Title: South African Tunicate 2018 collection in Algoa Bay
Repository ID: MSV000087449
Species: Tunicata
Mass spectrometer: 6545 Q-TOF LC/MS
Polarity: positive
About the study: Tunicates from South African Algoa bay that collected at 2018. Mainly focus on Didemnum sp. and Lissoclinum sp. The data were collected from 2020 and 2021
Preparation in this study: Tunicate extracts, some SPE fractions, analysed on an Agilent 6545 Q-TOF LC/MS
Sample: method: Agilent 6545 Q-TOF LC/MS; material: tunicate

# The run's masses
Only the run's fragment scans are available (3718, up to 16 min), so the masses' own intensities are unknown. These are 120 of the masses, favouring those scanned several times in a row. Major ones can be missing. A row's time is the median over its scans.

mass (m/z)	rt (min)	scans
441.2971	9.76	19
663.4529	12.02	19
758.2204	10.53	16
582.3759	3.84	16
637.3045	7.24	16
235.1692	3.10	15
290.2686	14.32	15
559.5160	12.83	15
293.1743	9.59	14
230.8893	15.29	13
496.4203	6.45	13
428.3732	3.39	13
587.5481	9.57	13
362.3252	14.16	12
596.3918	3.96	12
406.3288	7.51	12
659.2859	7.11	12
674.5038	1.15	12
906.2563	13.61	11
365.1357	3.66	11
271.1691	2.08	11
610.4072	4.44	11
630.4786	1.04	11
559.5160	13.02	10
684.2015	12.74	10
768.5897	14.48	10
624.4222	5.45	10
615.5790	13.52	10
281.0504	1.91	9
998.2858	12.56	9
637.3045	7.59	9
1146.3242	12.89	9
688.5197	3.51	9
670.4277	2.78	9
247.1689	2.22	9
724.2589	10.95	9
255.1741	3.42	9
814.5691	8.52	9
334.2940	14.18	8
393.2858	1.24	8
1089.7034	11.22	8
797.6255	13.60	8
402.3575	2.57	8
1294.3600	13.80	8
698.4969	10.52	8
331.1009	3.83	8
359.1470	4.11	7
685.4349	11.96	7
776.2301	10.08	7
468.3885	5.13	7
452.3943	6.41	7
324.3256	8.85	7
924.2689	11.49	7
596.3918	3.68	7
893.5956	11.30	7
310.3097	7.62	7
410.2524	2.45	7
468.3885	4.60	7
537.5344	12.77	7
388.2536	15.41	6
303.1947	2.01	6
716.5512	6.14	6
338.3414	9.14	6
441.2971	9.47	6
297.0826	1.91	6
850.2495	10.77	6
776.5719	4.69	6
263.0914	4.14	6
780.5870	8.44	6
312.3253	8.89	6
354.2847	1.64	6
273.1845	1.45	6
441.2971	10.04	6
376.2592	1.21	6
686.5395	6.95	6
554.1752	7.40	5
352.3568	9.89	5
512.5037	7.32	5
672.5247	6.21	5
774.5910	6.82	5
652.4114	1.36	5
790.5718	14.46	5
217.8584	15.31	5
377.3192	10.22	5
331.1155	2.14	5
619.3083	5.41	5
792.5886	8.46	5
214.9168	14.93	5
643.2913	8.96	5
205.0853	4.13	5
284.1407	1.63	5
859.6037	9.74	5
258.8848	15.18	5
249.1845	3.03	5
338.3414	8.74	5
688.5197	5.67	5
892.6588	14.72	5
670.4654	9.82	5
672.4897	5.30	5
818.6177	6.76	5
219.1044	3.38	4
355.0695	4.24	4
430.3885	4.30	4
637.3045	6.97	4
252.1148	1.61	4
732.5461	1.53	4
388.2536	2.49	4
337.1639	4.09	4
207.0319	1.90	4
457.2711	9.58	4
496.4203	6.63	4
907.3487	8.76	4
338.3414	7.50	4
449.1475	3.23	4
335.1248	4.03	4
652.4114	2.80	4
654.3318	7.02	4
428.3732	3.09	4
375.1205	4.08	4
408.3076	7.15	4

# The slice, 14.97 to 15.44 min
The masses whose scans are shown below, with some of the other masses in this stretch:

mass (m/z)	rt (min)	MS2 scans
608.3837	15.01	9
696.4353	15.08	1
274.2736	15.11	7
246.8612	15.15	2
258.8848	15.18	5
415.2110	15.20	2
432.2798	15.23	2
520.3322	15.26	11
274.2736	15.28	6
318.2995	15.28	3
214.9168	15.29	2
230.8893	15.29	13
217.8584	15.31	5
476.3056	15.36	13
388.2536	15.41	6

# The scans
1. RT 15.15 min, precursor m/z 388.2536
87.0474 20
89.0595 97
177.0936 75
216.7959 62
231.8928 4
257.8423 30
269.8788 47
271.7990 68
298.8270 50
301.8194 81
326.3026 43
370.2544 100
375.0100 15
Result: Ion formula probably C16H38NO9+. This scan alone may not settle the call. Much of the strong signal is not assigned to this ion.

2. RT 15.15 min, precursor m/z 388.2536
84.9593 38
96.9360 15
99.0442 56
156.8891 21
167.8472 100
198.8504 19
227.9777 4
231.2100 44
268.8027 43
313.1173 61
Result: Ion formula probably C16H38NO9+. This scan alone may not settle the call. Much of the strong signal is not assigned to this ion.

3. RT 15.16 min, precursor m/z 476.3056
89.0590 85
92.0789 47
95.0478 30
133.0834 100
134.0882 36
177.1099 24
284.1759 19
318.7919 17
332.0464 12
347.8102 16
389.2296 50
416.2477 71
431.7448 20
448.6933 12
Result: Ion formula probably C20H46NO11+. Much of the strong signal is not assigned to this ion.

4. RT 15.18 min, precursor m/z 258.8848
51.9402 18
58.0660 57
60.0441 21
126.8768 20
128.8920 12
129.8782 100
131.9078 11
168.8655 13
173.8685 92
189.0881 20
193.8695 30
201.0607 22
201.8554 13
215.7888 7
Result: Likely inorganic or metal-containing ion. (p = 0.65)

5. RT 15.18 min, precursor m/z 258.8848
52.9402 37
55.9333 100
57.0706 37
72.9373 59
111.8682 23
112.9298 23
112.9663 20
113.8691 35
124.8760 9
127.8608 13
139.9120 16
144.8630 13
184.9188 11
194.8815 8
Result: Likely inorganic or metal-containing ion. (p = 0.65)

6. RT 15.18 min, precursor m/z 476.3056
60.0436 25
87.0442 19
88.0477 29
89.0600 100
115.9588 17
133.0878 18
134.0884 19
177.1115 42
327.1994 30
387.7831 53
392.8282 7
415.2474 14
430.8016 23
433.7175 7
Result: Ion formula probably C20H46NO11+. (p = 0.74).
Peak formulas, by exact mass: 87.0442: C4H7O2+ | 89.0600: C4H9O2+ | 177.1115: C8H17O4+ | 327.1994: C14H31O8+

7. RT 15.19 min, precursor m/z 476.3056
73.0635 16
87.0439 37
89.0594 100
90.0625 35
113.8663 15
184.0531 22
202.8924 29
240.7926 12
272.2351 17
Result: Likely decaethylene glycol, OCCOCCOCCOCCOCCOCCOCCOCCOCCOCCO (C20H42O11, [M+NH4]+).

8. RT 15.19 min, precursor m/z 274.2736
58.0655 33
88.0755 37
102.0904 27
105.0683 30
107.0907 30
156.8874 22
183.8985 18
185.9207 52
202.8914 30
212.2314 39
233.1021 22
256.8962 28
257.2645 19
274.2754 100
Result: Ion formula probably C16H36NO2+. Much of the strong signal is not assigned to this ion.

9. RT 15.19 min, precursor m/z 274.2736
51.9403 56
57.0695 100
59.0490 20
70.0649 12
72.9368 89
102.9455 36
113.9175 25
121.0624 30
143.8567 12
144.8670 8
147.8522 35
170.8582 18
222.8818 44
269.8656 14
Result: The ion is C16H36NO2+. Much of the strong signal is not assigned to this ion.

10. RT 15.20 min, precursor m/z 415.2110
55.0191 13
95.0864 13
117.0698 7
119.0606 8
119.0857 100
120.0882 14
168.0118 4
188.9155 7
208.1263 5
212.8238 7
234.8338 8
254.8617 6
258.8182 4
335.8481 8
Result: Ion formula probably C24H31O6+. (p = 0.86).
Peak formulas, by exact mass: 95.0864: C7H11+ | 117.0698: C9H9+ | 119.0857: C9H11+
Chance of each structure for C24H30O6 [M+H]+: 0.16 Austinoneol, C=C1C2(C)CC3=C(C)C4(C=CC(=O)OC4(C)C)CCC3(C)C1(C(=O)OC)C(=O)C2O | 0.84 other

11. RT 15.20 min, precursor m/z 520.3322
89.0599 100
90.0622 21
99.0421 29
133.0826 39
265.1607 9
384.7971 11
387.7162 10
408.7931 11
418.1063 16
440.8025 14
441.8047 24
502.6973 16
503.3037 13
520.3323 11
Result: Likely undecaethylene glycol, OCCOCCOCCOCCOCCOCCOCCOCCOCCOCCOCCO (C22H46O12, [M+NH4]+). Much of the strong signal is not assigned to this ion.

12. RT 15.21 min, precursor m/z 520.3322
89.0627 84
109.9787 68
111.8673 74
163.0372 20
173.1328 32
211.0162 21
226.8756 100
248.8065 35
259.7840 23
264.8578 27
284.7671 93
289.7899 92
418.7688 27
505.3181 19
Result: The ion is C22H50NO12+. This scan alone may not settle the call. Much of the strong signal is not assigned to this ion.

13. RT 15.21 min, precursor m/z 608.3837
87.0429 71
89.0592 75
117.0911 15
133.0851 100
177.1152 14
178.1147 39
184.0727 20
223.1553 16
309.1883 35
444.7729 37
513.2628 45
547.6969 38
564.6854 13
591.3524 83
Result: Best structure, with high confidence: HO-PEG13-OH, OCCOCCOCCOCCOCCOCCOCCOCCOCCOCCOCCOCCOCCO (C26H54O14, [M+NH4]+).

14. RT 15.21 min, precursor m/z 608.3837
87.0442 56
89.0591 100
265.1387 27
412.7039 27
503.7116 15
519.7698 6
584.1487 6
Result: Likely HO-PEG13-OH, OCCOCCOCCOCCOCCOCCOCCOCCOCCOCCOCCOCCOCCO (C26H54O14, [M+NH4]+). (p = 0.83).
Peak formulas, by exact mass: 87.0442: C4H7O2+ | 89.0591: C4H9O2+ (piece *CCOCCO)
Chance of each structure for C26H54O14 [M+NH4]+: 0.83 HO-PEG13-OH, OCCOCCOCCOCCOCCOCCOCCOCCOCCOCCOCCOCCOCCO | 0.17 other

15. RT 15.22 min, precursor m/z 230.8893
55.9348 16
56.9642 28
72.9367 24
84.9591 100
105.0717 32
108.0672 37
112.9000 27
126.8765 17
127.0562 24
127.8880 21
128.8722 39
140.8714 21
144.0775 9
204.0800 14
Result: Likely inorganic or metal-containing ion. (p = 0.65)

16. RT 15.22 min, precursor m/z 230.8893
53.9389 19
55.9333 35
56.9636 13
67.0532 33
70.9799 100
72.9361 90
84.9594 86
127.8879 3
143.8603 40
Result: Likely inorganic or metal-containing ion. (p = 0.80)

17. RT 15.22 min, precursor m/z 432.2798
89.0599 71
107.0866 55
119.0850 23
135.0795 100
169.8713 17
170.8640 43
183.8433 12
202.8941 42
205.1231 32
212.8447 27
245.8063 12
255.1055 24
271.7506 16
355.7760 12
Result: Ion formula probably C18H42NO10+. This scan alone may not settle the call.

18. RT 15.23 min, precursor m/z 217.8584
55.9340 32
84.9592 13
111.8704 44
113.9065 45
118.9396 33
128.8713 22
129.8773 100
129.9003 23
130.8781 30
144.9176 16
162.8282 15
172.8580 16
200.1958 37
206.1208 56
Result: Likely inorganic or metal-containing ion. (p = 0.65)

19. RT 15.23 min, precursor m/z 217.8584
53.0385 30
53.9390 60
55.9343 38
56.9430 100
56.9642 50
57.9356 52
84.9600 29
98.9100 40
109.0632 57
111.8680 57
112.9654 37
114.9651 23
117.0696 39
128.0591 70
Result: Likely inorganic or metal-containing ion. (p = 0.65)

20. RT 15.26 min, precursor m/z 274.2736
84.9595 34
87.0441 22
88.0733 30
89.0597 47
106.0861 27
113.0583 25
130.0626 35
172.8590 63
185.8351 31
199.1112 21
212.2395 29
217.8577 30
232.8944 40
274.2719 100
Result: Low-mass fragments fit 106.0861 C4H12NO2+, 89.0597 C4H9O2+. Formula: undetermined. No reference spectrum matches.

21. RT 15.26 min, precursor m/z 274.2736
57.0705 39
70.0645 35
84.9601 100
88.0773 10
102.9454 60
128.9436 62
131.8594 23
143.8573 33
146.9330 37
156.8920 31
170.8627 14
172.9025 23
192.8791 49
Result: Ion formula probably C16H36NO2+. Much of the strong signal is not assigned to this ion.

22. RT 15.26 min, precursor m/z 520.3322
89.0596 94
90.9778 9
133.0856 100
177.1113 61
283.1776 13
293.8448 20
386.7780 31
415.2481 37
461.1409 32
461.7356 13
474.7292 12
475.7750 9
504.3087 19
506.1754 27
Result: Likely undecaethylene glycol, OCCOCCOCCOCCOCCOCCOCCOCCOCCOCCOCCO (C22H46O12, [M+NH4]+). (p = 0.87).
Peak formulas, by exact mass: 89.0596: C4H9O2+ (piece *CCOCCO) | 133.0856: C6H13O3+ (piece *CCOCCOCCO) | 177.1113: C8H17O4+ (piece *CCOCCOCCOCCO) | 283.1776: C15H25NO4+•
Chance of each structure for C22H46O12 [M+NH4]+: 0.87 undecaethylene glycol, OCCOCCOCCOCCOCCOCCOCCOCCOCCOCCOCCO | 0.13 other

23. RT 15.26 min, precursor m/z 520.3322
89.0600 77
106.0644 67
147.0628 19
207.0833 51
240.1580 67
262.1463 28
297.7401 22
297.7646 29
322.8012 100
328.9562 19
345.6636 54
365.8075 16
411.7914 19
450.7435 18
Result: Ion formula probably C22H50NO12+. Much of the strong signal is not assigned to this ion.

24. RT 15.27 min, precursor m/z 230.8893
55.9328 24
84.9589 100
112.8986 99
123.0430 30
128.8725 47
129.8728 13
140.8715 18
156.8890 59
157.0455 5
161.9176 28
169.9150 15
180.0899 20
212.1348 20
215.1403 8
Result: Likely inorganic or metal-containing ion. (p = 0.65)

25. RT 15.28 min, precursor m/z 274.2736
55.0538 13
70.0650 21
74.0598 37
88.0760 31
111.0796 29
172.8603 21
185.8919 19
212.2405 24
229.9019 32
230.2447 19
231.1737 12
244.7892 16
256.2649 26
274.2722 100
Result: C16H36NO2+; most likely C16H35NO2 as [M+H]+. No structure assigned.

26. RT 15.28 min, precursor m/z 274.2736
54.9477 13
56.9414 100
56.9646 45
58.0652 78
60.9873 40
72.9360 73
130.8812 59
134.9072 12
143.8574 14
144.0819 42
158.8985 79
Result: Ion formula probably C16H36NO2+. Much of the strong signal is not assigned to this ion.

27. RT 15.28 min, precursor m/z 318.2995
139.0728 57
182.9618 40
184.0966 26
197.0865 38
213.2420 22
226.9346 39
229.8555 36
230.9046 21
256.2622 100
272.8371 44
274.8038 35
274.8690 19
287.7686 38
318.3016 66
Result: Ion formula probably C18H40NO3+. Much of the strong signal is not assigned to this ion.

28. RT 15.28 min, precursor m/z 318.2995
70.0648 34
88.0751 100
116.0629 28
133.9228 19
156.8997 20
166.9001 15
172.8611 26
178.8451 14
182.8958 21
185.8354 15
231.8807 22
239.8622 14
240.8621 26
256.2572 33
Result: Ion formula probably C18H40NO3+. Much of the strong signal is not assigned to this ion.

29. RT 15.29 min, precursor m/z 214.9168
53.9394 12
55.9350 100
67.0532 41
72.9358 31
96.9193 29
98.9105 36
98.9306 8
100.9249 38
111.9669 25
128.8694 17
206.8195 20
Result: Likely inorganic or metal-containing ion. (p = 0.65)

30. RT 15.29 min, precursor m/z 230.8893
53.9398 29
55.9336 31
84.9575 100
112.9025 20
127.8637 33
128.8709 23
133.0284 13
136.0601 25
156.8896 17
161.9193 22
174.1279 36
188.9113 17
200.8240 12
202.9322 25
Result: Likely inorganic or metal-containing ion. (p = 0.65)

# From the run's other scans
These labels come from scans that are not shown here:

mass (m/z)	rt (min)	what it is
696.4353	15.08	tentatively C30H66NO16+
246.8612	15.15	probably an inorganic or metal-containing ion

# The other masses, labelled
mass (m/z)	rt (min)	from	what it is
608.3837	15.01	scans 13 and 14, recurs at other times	likely HO-PEG13-OH, C26H54O14 [M+NH4]+, usually a lab contaminant (perhaps background, or a peak's tail)
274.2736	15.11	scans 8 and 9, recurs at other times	tentatively C16H36NO2+ (the spectrum may be mixed) (perhaps background, or a peak's tail)
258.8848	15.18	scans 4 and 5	probably an inorganic or metal-containing ion
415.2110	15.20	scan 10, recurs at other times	tentatively C24H31O6+ (perhaps background, or a peak's tail)
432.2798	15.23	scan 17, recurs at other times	tentatively C18H42NO10+ (perhaps background, or a peak's tail)
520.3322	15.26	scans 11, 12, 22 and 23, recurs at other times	likely undecaethylene glycol, C22H46O12 [M+NH4]+ (the spectrum may be mixed), usually a lab contaminant (perhaps background, or a peak's tail)
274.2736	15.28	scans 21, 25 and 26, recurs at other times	probably C16H35NO2 [M+H]+ (perhaps background, or a peak's tail)
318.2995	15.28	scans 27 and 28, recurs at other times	tentatively C18H40NO3+ (the spectrum may be mixed) (perhaps background, or a peak's tail)
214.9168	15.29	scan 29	probably an inorganic or metal-containing ion
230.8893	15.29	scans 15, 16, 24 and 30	probably an inorganic or metal-containing ion
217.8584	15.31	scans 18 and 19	probably an inorganic or metal-containing ion
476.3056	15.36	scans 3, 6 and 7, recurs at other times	likely decaethylene glycol, C20H42O11 [M+NH4]+, usually a lab contaminant (perhaps background, or a peak's tail)
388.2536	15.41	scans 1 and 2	tentatively C16H38NO9+ (the spectrum may be mixed)